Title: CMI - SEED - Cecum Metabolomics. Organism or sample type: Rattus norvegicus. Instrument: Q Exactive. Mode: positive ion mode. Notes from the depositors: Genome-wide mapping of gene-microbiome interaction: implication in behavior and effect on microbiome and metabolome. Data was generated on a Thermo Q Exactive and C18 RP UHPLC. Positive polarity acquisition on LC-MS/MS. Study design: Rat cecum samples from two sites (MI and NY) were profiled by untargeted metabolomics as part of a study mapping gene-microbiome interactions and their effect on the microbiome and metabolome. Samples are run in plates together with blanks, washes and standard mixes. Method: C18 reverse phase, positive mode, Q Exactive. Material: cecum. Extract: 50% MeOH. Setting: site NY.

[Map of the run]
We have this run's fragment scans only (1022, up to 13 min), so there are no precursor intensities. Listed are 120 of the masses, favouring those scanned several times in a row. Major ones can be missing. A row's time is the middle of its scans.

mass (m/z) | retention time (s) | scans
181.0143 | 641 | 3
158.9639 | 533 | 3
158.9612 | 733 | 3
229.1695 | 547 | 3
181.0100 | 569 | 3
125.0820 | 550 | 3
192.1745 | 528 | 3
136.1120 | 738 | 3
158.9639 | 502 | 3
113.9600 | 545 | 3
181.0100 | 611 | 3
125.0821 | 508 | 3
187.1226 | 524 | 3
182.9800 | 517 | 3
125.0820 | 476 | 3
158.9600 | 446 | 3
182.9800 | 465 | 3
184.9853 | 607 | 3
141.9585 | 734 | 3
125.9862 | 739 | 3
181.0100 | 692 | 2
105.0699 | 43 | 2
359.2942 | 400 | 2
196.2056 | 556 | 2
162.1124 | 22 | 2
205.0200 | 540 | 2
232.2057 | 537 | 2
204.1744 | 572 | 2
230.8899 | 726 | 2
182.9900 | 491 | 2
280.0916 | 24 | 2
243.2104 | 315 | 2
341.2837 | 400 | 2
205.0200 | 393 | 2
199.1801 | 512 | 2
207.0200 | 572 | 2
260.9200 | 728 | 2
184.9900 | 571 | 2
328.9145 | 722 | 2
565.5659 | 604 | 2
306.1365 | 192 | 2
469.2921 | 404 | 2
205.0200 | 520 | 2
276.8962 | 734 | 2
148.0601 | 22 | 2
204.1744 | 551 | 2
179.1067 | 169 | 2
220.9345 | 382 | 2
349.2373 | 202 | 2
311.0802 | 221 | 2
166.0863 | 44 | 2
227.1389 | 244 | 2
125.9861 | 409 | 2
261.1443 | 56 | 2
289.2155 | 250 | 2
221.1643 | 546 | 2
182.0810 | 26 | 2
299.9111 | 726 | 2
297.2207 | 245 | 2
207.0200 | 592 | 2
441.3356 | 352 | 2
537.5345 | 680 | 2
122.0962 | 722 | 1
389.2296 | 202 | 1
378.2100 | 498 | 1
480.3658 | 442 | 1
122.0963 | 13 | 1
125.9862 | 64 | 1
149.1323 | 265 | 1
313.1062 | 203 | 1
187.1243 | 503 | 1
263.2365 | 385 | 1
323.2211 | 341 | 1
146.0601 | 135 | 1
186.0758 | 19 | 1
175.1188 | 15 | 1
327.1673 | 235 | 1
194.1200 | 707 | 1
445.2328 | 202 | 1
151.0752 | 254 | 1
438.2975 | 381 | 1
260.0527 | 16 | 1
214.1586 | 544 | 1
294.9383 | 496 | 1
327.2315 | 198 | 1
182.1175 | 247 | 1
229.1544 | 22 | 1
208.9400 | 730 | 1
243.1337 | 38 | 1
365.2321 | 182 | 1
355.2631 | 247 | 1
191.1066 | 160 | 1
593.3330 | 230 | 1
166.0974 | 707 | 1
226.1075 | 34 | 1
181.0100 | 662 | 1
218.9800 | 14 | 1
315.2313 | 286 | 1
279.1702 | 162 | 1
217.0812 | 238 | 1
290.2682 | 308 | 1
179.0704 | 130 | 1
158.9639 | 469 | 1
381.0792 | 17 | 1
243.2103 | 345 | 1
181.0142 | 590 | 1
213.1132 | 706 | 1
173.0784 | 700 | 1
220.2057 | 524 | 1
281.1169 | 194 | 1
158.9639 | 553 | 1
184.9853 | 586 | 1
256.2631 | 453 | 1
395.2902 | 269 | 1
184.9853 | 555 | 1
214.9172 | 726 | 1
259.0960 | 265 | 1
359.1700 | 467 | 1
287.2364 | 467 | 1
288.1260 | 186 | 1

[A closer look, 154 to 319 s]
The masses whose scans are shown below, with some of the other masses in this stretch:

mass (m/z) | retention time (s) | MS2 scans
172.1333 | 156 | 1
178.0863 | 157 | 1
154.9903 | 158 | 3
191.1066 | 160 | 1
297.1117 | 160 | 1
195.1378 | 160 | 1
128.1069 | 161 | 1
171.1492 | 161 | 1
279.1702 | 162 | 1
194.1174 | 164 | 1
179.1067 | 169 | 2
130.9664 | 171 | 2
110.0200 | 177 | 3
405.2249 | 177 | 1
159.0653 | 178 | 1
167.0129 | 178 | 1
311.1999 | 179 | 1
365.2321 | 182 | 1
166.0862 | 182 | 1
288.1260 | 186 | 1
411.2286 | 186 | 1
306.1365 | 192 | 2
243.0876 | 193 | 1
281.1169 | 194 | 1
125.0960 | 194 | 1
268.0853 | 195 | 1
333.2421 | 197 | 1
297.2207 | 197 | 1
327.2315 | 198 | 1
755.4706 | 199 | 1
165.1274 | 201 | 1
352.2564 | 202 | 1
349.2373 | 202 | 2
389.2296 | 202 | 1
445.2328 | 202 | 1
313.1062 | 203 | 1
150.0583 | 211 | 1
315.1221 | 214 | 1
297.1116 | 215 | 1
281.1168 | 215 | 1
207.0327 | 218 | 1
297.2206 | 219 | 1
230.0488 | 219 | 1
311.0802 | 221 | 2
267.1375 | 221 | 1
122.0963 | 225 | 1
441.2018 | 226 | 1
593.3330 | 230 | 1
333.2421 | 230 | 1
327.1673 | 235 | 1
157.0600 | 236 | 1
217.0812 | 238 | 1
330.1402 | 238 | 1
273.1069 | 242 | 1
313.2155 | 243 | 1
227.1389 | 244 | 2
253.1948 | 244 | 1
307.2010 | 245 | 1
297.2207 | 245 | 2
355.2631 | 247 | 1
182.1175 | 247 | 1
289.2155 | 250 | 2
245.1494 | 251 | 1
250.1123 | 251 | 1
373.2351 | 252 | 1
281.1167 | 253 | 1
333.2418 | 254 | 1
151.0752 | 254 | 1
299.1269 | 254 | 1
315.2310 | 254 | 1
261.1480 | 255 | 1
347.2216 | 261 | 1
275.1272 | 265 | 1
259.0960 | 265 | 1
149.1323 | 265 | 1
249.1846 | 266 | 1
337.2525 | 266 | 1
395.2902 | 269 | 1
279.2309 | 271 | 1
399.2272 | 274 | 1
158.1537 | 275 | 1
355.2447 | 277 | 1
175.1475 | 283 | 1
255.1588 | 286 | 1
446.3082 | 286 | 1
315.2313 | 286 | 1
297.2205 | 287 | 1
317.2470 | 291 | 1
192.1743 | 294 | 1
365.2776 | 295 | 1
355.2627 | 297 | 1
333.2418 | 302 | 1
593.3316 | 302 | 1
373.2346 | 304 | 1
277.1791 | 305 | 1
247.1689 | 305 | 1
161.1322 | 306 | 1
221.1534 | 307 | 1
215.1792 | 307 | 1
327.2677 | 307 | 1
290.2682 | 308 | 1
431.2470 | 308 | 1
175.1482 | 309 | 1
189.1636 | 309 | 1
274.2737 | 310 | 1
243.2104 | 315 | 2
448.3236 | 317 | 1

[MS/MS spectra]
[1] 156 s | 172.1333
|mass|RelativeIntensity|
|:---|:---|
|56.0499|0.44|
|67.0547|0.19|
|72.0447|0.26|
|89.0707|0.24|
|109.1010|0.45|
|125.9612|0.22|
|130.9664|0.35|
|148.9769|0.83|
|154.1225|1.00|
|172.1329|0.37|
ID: Likely gabapentin, NCC1(CC(=O)O)CCCCC1 (C9H17NO2, [M+H]+).
Peak assignments: 56.0499: C3H6N+; 67.0547: C5H7+; 72.0447: C3H6NO+; 109.1010: C8H13+ loss of CH5NO2; 154.1225: C9H16NO+ loss of H2O; 172.1329: C9H18NO2+ (precursor)
Chance of each structure for C9H17NO2 [M+H]+: 0.70 gabapentin, NCC1(CC(=O)O)CCCCC1; 0.30 other

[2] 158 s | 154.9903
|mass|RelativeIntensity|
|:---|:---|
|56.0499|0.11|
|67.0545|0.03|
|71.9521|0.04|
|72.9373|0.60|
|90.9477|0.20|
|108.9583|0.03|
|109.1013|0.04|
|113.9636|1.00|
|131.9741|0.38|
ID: Likely inorganic or metal-containing ion.

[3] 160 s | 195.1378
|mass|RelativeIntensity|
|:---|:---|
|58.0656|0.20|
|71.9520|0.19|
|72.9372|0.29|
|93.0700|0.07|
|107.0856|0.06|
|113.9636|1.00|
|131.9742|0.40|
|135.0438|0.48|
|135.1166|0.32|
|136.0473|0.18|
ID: C12H19O2+; most likely C12H18O2 as [M+H]+. No structure assigned. Some main peaks are unassigned, so the spectrum may be mixed.

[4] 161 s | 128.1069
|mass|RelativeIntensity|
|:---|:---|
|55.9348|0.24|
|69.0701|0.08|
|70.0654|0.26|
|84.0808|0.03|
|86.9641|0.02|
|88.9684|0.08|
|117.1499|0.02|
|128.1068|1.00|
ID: Best ion formula, uncertain: C7H14NO+.
Peak assignments: 69.0701: C5H9+ loss of C2H5NO; 70.0654: C4H8N+ loss of C3H6O; 84.0808: C5H10N+ loss of C2H4O; 128.1068: C7H14NO+ (precursor)

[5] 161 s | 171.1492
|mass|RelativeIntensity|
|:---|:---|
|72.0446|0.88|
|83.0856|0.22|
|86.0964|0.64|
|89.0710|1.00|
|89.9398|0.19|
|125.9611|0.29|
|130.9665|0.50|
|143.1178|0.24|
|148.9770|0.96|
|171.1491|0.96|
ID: [M+H]+ of C9H18N2O; best candidate, uncertain: 3-Cyclohexyl-1,1-dimethylurea, CN(C)C(=O)NC1CCCCC1.
Peak assignments: 72.0446: C3H6NO+ loss of C6H13N; 83.0856: C6H11+ loss of C3H8N2O; 86.0964: C5H12N+ loss of C4H7NO; 89.0710: C3H9N2O+ loss of C6H10; 143.1178: C7H15N2O+ loss of C2H4; 171.1491: C9H19N2O+ (precursor)
Chance of each structure for C9H18N2O [M+H]+: 0.58 3-Cyclohexyl-1,1-dimethylurea, CN(C)C(=O)NC1CCCCC1; 0.42 other

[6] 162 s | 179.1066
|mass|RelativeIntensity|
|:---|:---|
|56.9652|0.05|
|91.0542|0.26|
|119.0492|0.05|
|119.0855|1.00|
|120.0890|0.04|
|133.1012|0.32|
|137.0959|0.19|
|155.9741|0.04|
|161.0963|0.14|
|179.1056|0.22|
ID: C11H15O2+; most likely C11H14O2 as [M+H]+. No structure assigned.
Peak assignments: 91.0542: C7H7+ loss of C4H8O2; 119.0492: C8H7O+ loss of C3H8O; 119.0855: C9H11+ loss of C2H4O2; 133.1012: C10H13+ loss of CH2O2; 137.0959: C9H13O+ loss of C2H2O; 161.0963: C11H13O+ loss of H2O; 179.1056: C11H15O2+ (precursor)

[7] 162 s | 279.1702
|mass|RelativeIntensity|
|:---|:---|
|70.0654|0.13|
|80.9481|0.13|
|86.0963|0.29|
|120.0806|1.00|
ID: [M+H]+ of C15H22N2O3; a weak lead is H-Leu-Phe-OH, CC(C)CC(N)C(=O)NC(Cc1ccccc1)C(=O)O or something close to it. Class: Carboxylic acids and derivatives.
Peak assignments: 70.0654: C4H8N+; 86.0963: C5H12N+; 120.0806: C8H10N+
Chance of each structure for C15H22N2O3 [M+H]+: 0.30 H-Leu-Phe-OH, CC(C)CC(N)C(=O)NC(Cc1ccccc1)C(=O)O; 0.11 Phenylalanylisoleucine, CCC(C)C(NC(=O)C(N)Cc1ccccc1)C(=O)O; 0.08 H-Ile-Phe, CCC(C)C(N)C(=O)NC(Cc1ccccc1)C(=O)O; 0.03 H-Phe-Leu-OH, CC(C)CC(NC(=O)C(N)Cc1ccccc1)C(=O)O; 0.48 other

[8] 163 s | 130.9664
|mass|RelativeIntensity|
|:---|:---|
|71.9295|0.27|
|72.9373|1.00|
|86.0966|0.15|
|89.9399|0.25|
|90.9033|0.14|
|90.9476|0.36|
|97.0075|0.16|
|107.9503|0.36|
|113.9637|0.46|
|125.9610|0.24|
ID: Likely inorganic or metal-containing ion.

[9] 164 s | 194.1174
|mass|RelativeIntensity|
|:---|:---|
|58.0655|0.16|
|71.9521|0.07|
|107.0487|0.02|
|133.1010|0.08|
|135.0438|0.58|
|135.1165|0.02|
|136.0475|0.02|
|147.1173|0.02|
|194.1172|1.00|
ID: [M]+ of C11H16NO2; best candidate, uncertain: (4-carboxyphenyl)methyl-trimethylazanium, C[N+](C)(C)Cc1ccc(C(=O)O)cc1.
Peak assignments: 58.0655: C3H8N+; 133.1010: C10H13+ loss of CH3NO2; 135.0438: C8H7O2+ loss of C3H9N; 194.1172: C11H16NO2+ (precursor)
Chance of each structure for C11H16NO2 [M]+: 0.55 (4-carboxyphenyl)methyl-trimethylazanium, C[N+](C)(C)Cc1ccc(C(=O)O)cc1; 0.06 (3-carboxyphenyl)methyl-trimethylazanium, C[N+](C)(C)Cc1cccc(C(=O)O)c1; 0.39 other

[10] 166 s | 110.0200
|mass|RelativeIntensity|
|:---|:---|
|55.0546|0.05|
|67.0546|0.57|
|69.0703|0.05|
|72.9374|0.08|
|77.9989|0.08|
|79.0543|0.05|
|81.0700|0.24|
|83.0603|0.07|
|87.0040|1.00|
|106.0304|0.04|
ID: Likely inorganic or metal-containing ion. This scan alone may not settle the call.

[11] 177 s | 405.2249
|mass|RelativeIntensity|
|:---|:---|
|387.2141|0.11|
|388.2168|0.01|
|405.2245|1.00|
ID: C21H34NaO6+; most likely C21H34O6 as [M+Na]+. No structure assigned.
Peak assignments: 387.2141: C21H32NaO5+ loss of H2O; 405.2245: C21H34NaO6+ (precursor)
Chance of each structure for C21H34O6 [M+Na]+: 0.16 Sarcostin, CC(O)C1(O)CCC2(O)C3(O)CC=C4CC(O)CCC4(C)C3CC(O)C12C; 0.03 CC(O)C1(O)CCC2(O)C3CC=C4CC(O)CCC4(C)C3C(O)C2(O)C1C; 0.81 other

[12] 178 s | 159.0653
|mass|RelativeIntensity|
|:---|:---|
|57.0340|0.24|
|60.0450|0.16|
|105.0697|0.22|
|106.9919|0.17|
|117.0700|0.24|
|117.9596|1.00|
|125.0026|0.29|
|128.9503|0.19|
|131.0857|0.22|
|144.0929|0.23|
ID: Likely inorganic or metal-containing ion. This scan alone may not settle the call.

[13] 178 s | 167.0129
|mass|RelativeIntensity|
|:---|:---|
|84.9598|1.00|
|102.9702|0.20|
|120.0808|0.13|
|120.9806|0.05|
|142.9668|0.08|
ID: Reads as calcium adduct ion (CaC5H7N2O2+).

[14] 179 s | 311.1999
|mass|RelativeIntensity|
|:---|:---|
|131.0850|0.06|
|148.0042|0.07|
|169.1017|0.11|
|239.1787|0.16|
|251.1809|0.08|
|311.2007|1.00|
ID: Best ion formula, uncertain: C21H27O2+.
Peak assignments: 131.0850: C10H11+; 169.1017: C13H13+; 239.1787: C18H23+ loss of C3H4O2; 311.2007: C21H27O2+ (precursor)
Chance of each structure: 0.15 C=C1C=C2CCC3C(=C2CC1)C=CC1(C)C(OC(C)=O)CCC31 as [M+H]+; 0.08 Methyl 7,15-dihydroxydehydroabietate, COC(=O)C1(C)CCCC2(C)c3ccc(C(C)(C)O)cc3C(O)CC12 as [M+H-2H2O]+; 0.05 CC(=O)OC1C=CC2C3CCc4cc(C)ccc4C3CCC12C as [M+H]+; 0.72 other

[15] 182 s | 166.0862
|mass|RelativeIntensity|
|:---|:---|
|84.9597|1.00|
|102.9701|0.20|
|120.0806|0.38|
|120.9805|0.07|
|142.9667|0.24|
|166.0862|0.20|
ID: The ion is C9H12NO2+. Some main peaks are unassigned, so the spectrum may be mixed.

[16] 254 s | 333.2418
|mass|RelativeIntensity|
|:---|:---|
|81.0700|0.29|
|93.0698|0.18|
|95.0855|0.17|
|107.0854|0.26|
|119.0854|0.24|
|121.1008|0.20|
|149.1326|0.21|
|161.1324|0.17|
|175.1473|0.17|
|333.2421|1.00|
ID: C21H33O3+; most likely C21H32O3 as [M+H]+. No structure assigned. Class: Steroids and steroid derivatives.
Peak assignments: 81.0700: C6H9+; 93.0698: C7H9+; 95.0855: C7H11+; 107.0854: C8H11+; 119.0854: C9H11+; 121.1008: C9H13+; 149.1326: C11H17+; 161.1324: C12H17+; 175.1473: C13H19+; 333.2421: C21H33O3+ (precursor)
Chance of each structure for C21H32O3 [M+H]+: 0.10 CC12CCC3C(CCC4CC(O)CCC43C)C1CC=C2C(=O)CO (in silico); 0.07 Alfaxalone, CC(=O)C1CCC2C3CCC4CC(O)CCC4(C)C3C(=O)CC12C; 0.06 CC(=O)C1=CC(O)C2C3CCC4CC(O)CCC4(C)C3CCC12C; 0.04 CC(=O)C1CC2C3CCC4CC(O)CCC4(C)C3CCC2(C)C1=O; 0.03 CC(=O)C12OC1CC1C3CCC4CC(O)CCC4(C)C3CCC12C; 0.70 other

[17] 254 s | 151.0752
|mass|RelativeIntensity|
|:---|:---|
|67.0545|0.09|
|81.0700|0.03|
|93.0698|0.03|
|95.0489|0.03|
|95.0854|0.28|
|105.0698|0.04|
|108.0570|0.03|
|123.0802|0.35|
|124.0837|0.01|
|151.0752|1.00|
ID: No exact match. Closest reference: 4-Methylcatechol, Cc1ccc(O)c(O)c1 ([M+H]+ 125.0597), shifted by +26.0157 (+C2H2). Ion C9H11O2+, neutral C9H10O2. Most simply C2H2 more (two carbons and a double bond), position undetermined. The link is tentative.
Peak assignments: 67.0545: C5H7+ loss of C4H4O2; 81.0700: C6H9+ loss of C3H2O2; 93.0698: C7H9+ loss of C2H2O2; 95.0489: C6H7O+ loss of C3H4O; 95.0854: C7H11+ loss of C2O2; 105.0698: C8H9+ loss of CH2O2; 123.0802: C8H11O+ loss of CO; 151.0752: C9H11O2+ (precursor)

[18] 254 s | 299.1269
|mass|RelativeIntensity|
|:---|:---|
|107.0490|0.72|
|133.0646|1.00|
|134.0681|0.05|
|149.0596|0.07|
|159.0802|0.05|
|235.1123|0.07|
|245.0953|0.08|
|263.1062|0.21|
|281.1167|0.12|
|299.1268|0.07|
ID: Level 2: Enterolactone | C18H18O4 | [M+H]+ | O=C1OCC(Cc2cccc(O)c2)C1Cc1cccc(O)c1. (Lignans, neolignans and related compounds / Furanoid lignans).
Peak assignments: 107.0490: C7H7O+ (piece *Cc1cccc(O)c1); 133.0646: C9H9O+; 149.0596: C9H9O2+; 159.0802: C11H11O+; 235.1123: C17H15O+ loss of CH2O2 + H2O; 245.0953: C18H13O+ loss of 3 H2O; 263.1062: C18H15O2+ loss of 2 H2O; 281.1167: C18H17O3+ loss of H2O; 299.1268: C18H19O4+ (precursor)

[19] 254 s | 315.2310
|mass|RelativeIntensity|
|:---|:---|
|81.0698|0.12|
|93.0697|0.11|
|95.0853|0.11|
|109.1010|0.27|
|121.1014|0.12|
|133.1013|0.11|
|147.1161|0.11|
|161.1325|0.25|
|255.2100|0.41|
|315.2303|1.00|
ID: Elutes with scan 16, and together they fit one molecule, C21H32O3, as [M+H]+ there and [M+H-H2O]+ here. So this ion is probably C21H31O2+.
Peak assignments: 81.0698: C6H9+; 93.0697: C7H9+; 95.0853: C7H11+; 109.1010: C8H13+; 121.1014: C9H13+; 133.1013: C10H13+; 147.1161: C11H15+; 161.1325: C12H17+; 255.2100: C19H27+ loss of C2H4O2; 315.2303: C21H31O2+ (precursor)

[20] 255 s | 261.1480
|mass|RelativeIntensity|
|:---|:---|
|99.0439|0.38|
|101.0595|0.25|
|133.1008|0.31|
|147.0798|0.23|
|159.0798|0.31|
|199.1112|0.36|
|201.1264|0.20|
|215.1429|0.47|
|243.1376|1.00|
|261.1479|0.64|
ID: C16H21O3+; most likely C16H20O3 as [M+H]+. No structure assigned.
Peak assignments: 99.0439: C5H7O2+; 101.0595: C5H9O2+; 133.1008: C10H13+; 147.0798: C10H11O+; 159.0798: C11H11O+; 199.1112: C14H15O+ loss of C2H6O2; 201.1264: C14H17O+ loss of C2H4O2; 215.1429: C15H19O+ loss of CH2O2; 243.1376: C16H19O2+ loss of H2O; 261.1479: C16H21O3+ (precursor)
Chance of each structure: 0.07 CC(O)C=CC1C=CC(=O)C1=CCCCCCC(=O)O as [M+H-H2O]+; 0.05 CC=CCC1C=CC(=O)C1=CCC1CCCC(=O)O1 as [M+H]+; 0.88 other

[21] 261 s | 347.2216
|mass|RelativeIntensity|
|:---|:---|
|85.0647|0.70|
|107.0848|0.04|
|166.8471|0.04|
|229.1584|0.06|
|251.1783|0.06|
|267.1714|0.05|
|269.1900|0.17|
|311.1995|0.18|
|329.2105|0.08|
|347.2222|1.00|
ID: C21H31O4+; most likely C21H30O4 as [M+H]+. No structure assigned. Class: Steroids and steroid derivatives.
Peak assignments: 85.0647: C5H9O+; 107.0848: C8H11+; 229.1584: C16H21O+; 251.1783: C19H23+; 269.1900: C19H25O+ loss of C2H6O3; 311.1995: C21H27O2+ loss of 2 H2O; 329.2105: C21H29O3+ loss of H2O; 347.2222: C21H31O4+ (precursor)
Chance of each structure for C21H30O4 [M+H]+: 0.11 CC(=O)C1CCC2C3=CC(=O)C4CC(O)CCC4(C)C3C(O)CC12C; 0.06 CC(=O)C1CCC2C3=CC(=O)C4CC(O)C(O)CC4(C)C3CCC12C; 0.05 CC(=O)C1CCC2C3C(=O)C=C4CC(O)CCC4(C)C3C(O)CC12C; 0.04 CC(=O)C1CCC2C3CC(O)C4=CC(=O)CC(O)C4(C)C3CCC12C; 0.74 other

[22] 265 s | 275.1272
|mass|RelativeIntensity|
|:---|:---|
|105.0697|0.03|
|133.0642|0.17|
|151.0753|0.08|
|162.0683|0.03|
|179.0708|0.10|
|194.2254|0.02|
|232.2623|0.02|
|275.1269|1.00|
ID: The ion is C16H19O4+.
Peak assignments: 105.0697: C8H9+; 133.0642: C9H9O+; 151.0753: C9H11O2+; 162.0683: C10H10O2+•; 179.0708: C10H11O3+ loss of C6H8O; 275.1269: C16H19O4+ (precursor)

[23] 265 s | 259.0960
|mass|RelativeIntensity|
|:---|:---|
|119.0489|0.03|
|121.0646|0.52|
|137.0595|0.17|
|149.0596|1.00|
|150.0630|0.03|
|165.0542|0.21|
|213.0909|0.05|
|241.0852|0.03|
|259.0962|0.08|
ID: The ion is C15H15O4+. Class: Stilbenes.
Peak assignments: 121.0646: C8H9O+; 137.0595: C8H9O2+; 149.0596: C9H9O2+; 165.0542: C9H9O3+ loss of C6H6O; 213.0909: C14H13O2+ loss of CH2O2; 259.0962: C15H15O4+ (precursor)

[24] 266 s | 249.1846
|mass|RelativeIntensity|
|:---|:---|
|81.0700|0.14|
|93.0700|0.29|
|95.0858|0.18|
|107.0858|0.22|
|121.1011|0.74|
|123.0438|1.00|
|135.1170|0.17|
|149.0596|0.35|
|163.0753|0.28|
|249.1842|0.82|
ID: The ion is C16H25O2+.
Peak assignments: 81.0700: C6H9+; 93.0700: C7H9+; 95.0858: C7H11+; 107.0858: C8H11+; 121.1011: C9H13+; 123.0438: C7H7O2+; 135.1170: C10H15+; 149.0596: C9H9O2+; 163.0753: C10H11O2+ loss of C6H14; 249.1842: C16H25O2+ (precursor)

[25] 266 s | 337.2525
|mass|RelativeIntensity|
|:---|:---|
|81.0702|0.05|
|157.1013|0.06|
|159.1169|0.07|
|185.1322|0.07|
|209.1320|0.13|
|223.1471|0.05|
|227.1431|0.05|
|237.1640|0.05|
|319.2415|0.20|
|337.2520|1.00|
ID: Best ion formula, uncertain: C24H33O+.
Peak assignments: 81.0702: C6H9+; 157.1013: C12H13+; 159.1169: C12H15+; 185.1322: C14H17+; 209.1320: C16H17+; 223.1471: C17H19+; 227.1431: C16H19O+; 237.1640: C18H21+; 319.2415: C24H31+ loss of H2O; 337.2520: C24H33O+ (precursor)

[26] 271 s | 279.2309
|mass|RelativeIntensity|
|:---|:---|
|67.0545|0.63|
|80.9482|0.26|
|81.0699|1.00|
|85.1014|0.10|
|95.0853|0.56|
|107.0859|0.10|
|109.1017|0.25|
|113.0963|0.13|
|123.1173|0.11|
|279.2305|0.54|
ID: The ion is C18H31O2+. Class: Fatty Acyls.
Peak assignments: 67.0545: C5H7+; 81.0699: C6H9+; 85.1014: C6H13+; 95.0853: C7H11+; 107.0859: C8H11+; 109.1017: C8H13+; 113.0963: C7H13O+; 123.1173: C9H15+; 279.2305: C18H31O2+ (precursor)

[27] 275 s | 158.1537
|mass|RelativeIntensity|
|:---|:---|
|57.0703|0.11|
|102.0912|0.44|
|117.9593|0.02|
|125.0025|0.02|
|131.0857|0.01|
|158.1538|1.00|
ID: C9H20NO+; most likely C9H19NO as [M+H]+. No structure assigned.
Peak assignments: 57.0703: C4H9+; 102.0912: C5H12NO+ loss of C4H8; 158.1538: C9H20NO+ (precursor)

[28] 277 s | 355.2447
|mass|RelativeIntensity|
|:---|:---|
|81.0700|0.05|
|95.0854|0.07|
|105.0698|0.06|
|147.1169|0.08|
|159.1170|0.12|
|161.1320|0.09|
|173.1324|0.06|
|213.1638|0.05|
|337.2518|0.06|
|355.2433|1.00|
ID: Best formula C18H36O5 as [M+Na]+; not identified further.
Peak assignments: 81.0700: C6H9+; 95.0854: C7H11+; 105.0698: C8H9+; 147.1169: C11H15+; 159.1170: C12H15+; 161.1320: C12H17+; 173.1324: C13H17+; 213.1638: C16H21+; 355.2433: C18H36NaO5+ (precursor)

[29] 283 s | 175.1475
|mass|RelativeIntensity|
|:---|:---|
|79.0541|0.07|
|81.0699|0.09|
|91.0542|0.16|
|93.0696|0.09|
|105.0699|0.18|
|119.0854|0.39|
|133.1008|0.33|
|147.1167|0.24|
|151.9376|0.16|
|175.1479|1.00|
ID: The ion is C13H19+.
Peak assignments: 79.0541: C6H7+ loss of C7H12; 81.0699: C6H9+ loss of C7H10; 91.0542: C7H7+ loss of C6H12; 93.0696: C7H9+ loss of C6H10; 105.0699: C8H9+ loss of C5H10; 119.0854: C9H11+ loss of C4H8; 133.1008: C10H13+ loss of C3H6; 147.1167: C11H15+ loss of C2H4; 175.1479: C13H19+ (precursor)

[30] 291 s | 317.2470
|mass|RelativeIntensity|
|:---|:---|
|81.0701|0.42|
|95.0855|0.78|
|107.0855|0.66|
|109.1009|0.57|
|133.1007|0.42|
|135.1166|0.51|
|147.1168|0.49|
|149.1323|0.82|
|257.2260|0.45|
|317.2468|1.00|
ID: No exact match. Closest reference: Lithocholic acid, CC(CCC(=O)O)C1CCC2C3CCC4CC(O)CCC4(C)C3CCC12C ([M+H-H2O]+ 359.2945), shifted by -42.0470 (-C3H6). That gives C21H33O2+. The link is tentative.
Peak assignments: 81.0701: C6H9+; 95.0855: C7H11+; 107.0855: C8H11+; 109.1009: C8H13+; 133.1007: C10H13+; 135.1166: C10H15+; 147.1168: C11H15+; 149.1323: C11H17+; 317.2468: C21H33O2+ (precursor)

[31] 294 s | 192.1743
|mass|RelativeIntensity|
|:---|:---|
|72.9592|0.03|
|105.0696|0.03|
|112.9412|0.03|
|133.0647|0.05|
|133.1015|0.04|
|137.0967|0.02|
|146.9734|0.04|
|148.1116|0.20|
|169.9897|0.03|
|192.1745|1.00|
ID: The ion is C13H22N+. Another ion of the same compound would help confirm this.
Peak assignments: 105.0696: C8H9+ loss of C5H13N; 133.1015: C10H13+ loss of C3H9N; 148.1116: C10H14N+ loss of C3H8; 192.1745: C13H22N+ (precursor)

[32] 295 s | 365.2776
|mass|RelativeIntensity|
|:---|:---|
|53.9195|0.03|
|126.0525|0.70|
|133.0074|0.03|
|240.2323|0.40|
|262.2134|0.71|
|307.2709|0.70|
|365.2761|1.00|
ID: Lauramidopropyl betaine, CCCCCCCCCCCC(=O)NCCC[N+](C)(C)CC(=O)[O-] or a close isomer (C19H38N2O3, [M+Na]+). Class: Carboxylic acids and derivatives.
Peak assignments: 126.0525: C4H9NNaO2+; 240.2323: C15H30NO+; 262.2134: C15H29NNaO+; 307.2709: C17H36N2NaO+ loss of C2H2O2; 365.2761: C19H38N2NaO3+ (precursor)

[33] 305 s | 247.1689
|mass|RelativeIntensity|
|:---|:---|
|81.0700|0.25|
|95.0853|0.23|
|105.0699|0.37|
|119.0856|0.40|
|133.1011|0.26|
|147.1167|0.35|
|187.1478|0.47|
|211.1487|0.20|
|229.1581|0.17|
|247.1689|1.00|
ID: The ion is C16H23O2+.
Peak assignments: 81.0700: C6H9+; 95.0853: C7H11+; 105.0699: C8H9+; 119.0856: C9H11+; 133.1011: C10H13+; 147.1167: C11H15+; 187.1478: C14H19+ loss of C2H4O2; 211.1487: C16H19+ loss of 2 H2O; 229.1581: C16H21O+ loss of H2O; 247.1689: C16H23O2+ (precursor)

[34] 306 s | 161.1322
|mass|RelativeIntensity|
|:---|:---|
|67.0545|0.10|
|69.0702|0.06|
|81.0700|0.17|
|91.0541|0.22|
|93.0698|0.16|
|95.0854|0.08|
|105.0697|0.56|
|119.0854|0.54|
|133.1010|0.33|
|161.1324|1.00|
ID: The ion is C12H17+.
Peak assignments: 67.0545: C5H7+ loss of C7H10; 69.0702: C5H9+ loss of C7H8; 81.0700: C6H9+ loss of C6H8; 91.0541: C7H7+ loss of C5H10; 93.0698: C7H9+ loss of C5H8; 95.0854: C7H11+ loss of C5H6; 105.0697: C8H9+ loss of C4H8; 119.0854: C9H11+ loss of C3H6; 133.1010: C10H13+ loss of C2H4; 161.1324: C12H17+ (precursor)

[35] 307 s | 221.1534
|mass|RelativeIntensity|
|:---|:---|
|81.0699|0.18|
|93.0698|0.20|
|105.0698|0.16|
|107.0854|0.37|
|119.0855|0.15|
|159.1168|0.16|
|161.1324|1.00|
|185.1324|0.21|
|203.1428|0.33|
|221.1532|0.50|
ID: The ion is C14H21O2+.
Peak assignments: 81.0699: C6H9+; 93.0698: C7H9+; 105.0698: C8H9+; 107.0854: C8H11+; 119.0855: C9H11+; 159.1168: C12H15+ loss of C2H6O2; 161.1324: C12H17+ loss of C2H4O2; 185.1324: C14H17+ loss of 2 H2O; 203.1428: C14H19O+ loss of H2O; 221.1532: C14H21O2+ (precursor)

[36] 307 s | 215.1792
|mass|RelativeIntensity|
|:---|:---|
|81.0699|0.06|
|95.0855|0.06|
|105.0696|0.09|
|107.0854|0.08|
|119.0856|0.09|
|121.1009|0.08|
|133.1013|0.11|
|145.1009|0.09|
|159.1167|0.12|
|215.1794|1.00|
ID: The ion is C16H23+.
Peak assignments: 81.0699: C6H9+; 95.0855: C7H11+; 105.0696: C8H9+; 107.0854: C8H11+; 119.0856: C9H11+ loss of C7H12; 121.1009: C9H13+ loss of C7H10; 133.1013: C10H13+ loss of C6H10; 145.1009: C11H13+ loss of C5H10; 159.1167: C12H15+ loss of C4H8; 215.1794: C16H23+ (precursor)

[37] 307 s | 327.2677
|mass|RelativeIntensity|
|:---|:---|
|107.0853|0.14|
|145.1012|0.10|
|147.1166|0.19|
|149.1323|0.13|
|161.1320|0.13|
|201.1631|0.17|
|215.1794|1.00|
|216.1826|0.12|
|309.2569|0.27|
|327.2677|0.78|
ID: The ion is C23H35O+. Class: Steroids and steroid derivatives.
Peak assignments: 107.0853: C8H11+; 145.1012: C11H13+; 147.1166: C11H15+; 149.1323: C11H17+; 161.1320: C12H17+; 201.1631: C15H21+; 215.1794: C16H23+; 309.2569: C23H33+ loss of H2O; 327.2677: C23H35O+ (precursor)

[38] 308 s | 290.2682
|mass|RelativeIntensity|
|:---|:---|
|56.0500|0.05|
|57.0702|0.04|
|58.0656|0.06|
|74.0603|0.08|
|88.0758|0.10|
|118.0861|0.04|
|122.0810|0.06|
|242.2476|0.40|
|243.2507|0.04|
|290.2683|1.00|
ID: C16H36NO3+; most likely C16H35NO3 as [M+H]+. No structure assigned. Class: Organonitrogen compounds.
Peak assignments: 56.0500: C3H6N+; 57.0702: C4H9+; 58.0656: C3H8N+; 74.0603: C3H8NO+; 88.0758: C4H10NO+; 118.0861: C5H12NO2+; 122.0810: C4H12NO3+; 242.2476: C15H32NO+ loss of CH4O2; 290.2683: C16H36NO3+ (precursor)
Chance of each structure for C16H35NO3 [M+H]+: 0.49 N,N-bis(2-hydroxyethyl)dodecan-1-amine oxide, CCCCCCCCCCCC[N+]([O-])(CCO)CCO; 0.51 other

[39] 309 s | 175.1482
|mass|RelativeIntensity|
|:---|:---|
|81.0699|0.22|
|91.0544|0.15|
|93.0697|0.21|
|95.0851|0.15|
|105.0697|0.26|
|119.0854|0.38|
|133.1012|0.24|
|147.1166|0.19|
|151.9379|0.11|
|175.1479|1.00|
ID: The ion is C13H19+.
Peak assignments: 81.0699: C6H9+ loss of C7H10; 91.0544: C7H7+ loss of C6H12; 93.0697: C7H9+ loss of C6H10; 95.0851: C7H11+ loss of C6H8; 105.0697: C8H9+ loss of C5H10; 119.0854: C9H11+ loss of C4H8; 133.1012: C10H13+ loss of C3H6; 147.1166: C11H15+ loss of C2H4; 175.1479: C13H19+ (precursor)
Chance of each structure for C13H20O [M+H-H2O]+: 0.12 2,5,5-trimethyl-1,3,6,7-tetrahydronaphthalen-2-ol, CC1(O)CC=C2C(=CCCC2(C)C)C1; 0.03 CC1=CC2=CC(O)CC(C)(C)C2CC1 (in silico); 0.85 other

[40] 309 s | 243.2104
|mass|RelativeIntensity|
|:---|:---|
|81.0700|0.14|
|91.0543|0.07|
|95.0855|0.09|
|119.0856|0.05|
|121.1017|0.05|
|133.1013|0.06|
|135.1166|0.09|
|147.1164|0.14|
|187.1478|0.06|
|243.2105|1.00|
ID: The ion is C18H27+.
Peak assignments: 81.0700: C6H9+; 91.0543: C7H7+; 95.0855: C7H11+; 119.0856: C9H11+; 121.1017: C9H13+; 133.1013: C10H13+; 135.1166: C10H15+; 147.1164: C11H15+ loss of C7H12; 187.1478: C14H19+ loss of C4H8; 243.2105: C18H27+ (precursor)
Chance of each structure: 0.12 CC12CCC3C4CCCC=C4CCC3C1CCC2O as [M+H-H2O]+; 0.11 CC12CCC3C4CCC(O)CC4CCC3C1CCC2O as [M+H-2H2O]+; 0.03 CC12CCC=C1C1CCC3=CCCCC3C1CC2 as [M+H]+; 0.74 other

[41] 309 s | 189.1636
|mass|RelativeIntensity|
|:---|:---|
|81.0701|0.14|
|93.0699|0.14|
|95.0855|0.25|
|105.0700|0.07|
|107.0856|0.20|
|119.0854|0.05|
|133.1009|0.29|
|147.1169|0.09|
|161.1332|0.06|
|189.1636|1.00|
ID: The ion is C14H21+.
Peak assignments: 81.0701: C6H9+; 93.0699: C7H9+ loss of C7H12; 95.0855: C7H11+ loss of C7H10; 105.0700: C8H9+ loss of C6H12; 107.0856: C8H11+ loss of C6H10; 119.0854: C9H11+ loss of C5H10; 133.1009: C10H13+ loss of C4H8; 147.1169: C11H15+ loss of C3H6; 161.1332: C12H17+ loss of C2H4; 189.1636: C14H21+ (precursor)

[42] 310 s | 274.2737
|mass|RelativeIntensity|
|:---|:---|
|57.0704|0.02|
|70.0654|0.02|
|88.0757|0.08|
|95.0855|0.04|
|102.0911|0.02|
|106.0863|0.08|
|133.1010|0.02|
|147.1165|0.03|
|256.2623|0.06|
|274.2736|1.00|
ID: The ion is C16H36NO2+. Class: Fatty Acyls.
Peak assignments: 57.0704: C4H9+; 95.0855: C7H11+; 256.2623: C16H34NO+ loss of H2O; 274.2736: C16H36NO2+ (precursor)

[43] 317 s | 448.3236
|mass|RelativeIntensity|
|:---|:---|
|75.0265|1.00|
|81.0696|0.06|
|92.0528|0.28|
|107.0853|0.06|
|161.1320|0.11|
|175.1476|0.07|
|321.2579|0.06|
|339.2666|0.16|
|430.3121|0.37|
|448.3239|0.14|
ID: Best ion formula, uncertain: C27H46NO2S+.
Peak assignments: 75.0265: C3H7S+; 81.0696: C6H9+; 92.0528: C3H10NS+; 107.0853: C8H11+; 161.1320: C12H17+; 175.1476: C13H19+; 321.2579: C24H33+; 430.3121: C27H44NOS+ loss of H2O; 448.3239: C27H46NO2S+ (precursor)

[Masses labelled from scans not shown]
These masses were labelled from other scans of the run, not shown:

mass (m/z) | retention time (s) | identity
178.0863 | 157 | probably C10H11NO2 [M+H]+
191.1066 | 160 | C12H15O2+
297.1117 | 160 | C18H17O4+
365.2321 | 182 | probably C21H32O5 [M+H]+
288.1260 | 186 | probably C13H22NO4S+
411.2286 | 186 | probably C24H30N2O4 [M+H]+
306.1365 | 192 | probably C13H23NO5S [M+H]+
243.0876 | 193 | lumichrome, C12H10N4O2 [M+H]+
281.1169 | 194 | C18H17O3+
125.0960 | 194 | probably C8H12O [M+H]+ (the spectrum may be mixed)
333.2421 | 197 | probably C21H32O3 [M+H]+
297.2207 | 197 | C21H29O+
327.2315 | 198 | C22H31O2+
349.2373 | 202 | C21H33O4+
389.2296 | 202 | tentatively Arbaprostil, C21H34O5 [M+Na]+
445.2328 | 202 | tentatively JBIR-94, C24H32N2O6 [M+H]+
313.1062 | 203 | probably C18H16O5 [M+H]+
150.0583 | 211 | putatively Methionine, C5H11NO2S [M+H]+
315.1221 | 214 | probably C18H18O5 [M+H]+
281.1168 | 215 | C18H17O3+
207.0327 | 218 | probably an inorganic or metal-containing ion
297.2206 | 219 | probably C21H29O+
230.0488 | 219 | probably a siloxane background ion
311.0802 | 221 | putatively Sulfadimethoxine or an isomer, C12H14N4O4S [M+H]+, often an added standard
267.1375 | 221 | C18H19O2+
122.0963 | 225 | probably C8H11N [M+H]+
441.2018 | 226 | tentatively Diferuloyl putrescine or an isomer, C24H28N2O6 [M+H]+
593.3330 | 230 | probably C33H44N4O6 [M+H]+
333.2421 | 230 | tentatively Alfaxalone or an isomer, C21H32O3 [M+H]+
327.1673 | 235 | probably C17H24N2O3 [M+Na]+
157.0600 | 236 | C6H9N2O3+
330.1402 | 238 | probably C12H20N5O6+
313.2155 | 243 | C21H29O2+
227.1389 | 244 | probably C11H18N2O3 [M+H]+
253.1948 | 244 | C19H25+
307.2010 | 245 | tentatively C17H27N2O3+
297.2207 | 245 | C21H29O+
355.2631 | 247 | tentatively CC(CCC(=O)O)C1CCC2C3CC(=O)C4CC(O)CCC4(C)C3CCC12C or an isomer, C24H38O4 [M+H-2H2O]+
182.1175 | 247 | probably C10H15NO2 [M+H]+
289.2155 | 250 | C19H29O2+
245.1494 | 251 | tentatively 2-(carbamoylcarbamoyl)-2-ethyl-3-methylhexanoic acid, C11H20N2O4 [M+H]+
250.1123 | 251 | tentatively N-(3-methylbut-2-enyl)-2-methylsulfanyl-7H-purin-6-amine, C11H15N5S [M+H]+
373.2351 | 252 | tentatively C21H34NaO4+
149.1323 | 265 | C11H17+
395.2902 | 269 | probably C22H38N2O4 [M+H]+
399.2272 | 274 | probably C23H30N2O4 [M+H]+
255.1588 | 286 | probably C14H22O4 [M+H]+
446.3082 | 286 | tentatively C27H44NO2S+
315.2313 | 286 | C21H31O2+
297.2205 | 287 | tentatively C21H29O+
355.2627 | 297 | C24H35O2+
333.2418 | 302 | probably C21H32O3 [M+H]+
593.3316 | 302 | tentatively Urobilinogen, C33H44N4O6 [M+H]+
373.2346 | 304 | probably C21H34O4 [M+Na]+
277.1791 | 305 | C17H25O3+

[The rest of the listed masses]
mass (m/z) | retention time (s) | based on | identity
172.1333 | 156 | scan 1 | likely gabapentin, C9H17NO2 [M+H]+
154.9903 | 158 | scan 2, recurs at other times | probably an inorganic or metal-containing ion (perhaps background, or a peak's tail)
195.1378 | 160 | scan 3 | probably C12H18O2 [M+H]+ (the spectrum may be mixed)
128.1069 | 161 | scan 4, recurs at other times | tentatively C7H14NO+ (perhaps background, or a peak's tail)
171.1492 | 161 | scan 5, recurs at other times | tentatively 3-Cyclohexyl-1,1-dimethylurea, C9H18N2O [M+H]+ (perhaps background, or a peak's tail)
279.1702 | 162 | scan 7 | tentatively H-Leu-Phe-OH or an isomer, C15H22N2O3 [M+H]+
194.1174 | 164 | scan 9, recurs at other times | tentatively (4-carboxyphenyl)methyl-trimethylazanium, C11H16NO2 [M]+, usually a lab contaminant (perhaps background, or a peak's tail)
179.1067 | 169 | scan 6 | probably C11H14O2 [M+H]+
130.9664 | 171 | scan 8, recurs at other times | probably an inorganic or metal-containing ion (perhaps background, or a peak's tail)
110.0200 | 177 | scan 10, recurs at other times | probably an inorganic or metal-containing ion (perhaps background, or a peak's tail)
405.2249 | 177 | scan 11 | probably C21H34O6 [M+Na]+
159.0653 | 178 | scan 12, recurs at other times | probably an inorganic or metal-containing ion (perhaps background, or a peak's tail)
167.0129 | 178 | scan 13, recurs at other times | probably a calcium adduct ion (perhaps background, or a peak's tail)
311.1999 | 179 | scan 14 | tentatively C21H27O2+
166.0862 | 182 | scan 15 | probably C9H12NO2+ (the spectrum may be mixed)
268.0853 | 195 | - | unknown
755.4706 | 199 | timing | probably [2M+Na]+ of the molecule that gives 389.2296 (tentatively Arbaprostil)
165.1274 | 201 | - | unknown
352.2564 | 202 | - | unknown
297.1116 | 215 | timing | probably [M+H-H2O]+ of the molecule that gives 315.1221 (C18H18O5)
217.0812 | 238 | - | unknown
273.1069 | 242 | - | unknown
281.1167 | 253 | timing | probably [M+H-H2O]+ of the molecule that gives 299.1269 (putatively Enterolactone)
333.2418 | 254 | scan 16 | probably C21H32O3 [M+H]+
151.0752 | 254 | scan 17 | probably C9H10O2 [M+H]+
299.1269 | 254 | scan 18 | putatively Enterolactone, C18H18O4 [M+H]+
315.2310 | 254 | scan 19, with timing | probably [M+H-H2O]+ of the molecule that gives 333.2418 (C21H32O3)
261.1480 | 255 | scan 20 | probably C16H20O3 [M+H]+
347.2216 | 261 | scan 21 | probably C21H30O4 [M+H]+
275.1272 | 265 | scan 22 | C16H19O4+
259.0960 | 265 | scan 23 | C15H15O4+
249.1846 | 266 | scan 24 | C16H25O2+
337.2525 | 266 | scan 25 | tentatively C24H33O+
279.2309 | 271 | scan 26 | C18H31O2+
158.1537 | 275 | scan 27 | probably C9H19NO [M+H]+
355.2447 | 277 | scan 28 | probably C18H36O5 [M+Na]+
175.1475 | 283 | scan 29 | C13H19+
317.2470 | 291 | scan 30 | C21H33O2+
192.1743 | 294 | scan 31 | probably C13H22N+
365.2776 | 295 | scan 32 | Lauramidopropyl betaine or an isomer, C19H38N2O3 [M+Na]+, usually a lab contaminant
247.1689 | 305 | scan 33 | C16H23O2+
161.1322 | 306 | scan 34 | C12H17+
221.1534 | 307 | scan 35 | C14H21O2+
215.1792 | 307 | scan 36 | C16H23+
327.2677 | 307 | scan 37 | C23H35O+
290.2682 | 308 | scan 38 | probably C16H35NO3 [M+H]+
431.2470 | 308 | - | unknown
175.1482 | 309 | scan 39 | C13H19+
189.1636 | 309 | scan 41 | C14H21+
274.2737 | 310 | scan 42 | C16H36NO2+
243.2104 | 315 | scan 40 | C18H27+
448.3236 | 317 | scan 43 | tentatively C27H46NO2S+

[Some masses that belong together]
- At 202 s, 2 masses probably come from one molecule, tentatively Arbaprostil (C21H34O5): 389.2296 [M+Na]+ and 755.4706 [2M+Na]+.
- At 214 s, 2 masses probably come from one molecule, C18H18O5: 315.1221 [M+H]+ and 297.1116 [M+H-H2O]+.
- At 254 s, 2 masses probably come from one molecule, C21H32O3: 333.2418 [M+H]+ and 315.2310 [M+H-H2O]+.
- At 254 s, 2 masses probably come from one molecule, putatively Enterolactone (C18H18O4): 299.1269 [M+H]+ and 281.1167 [M+H-H2O]+.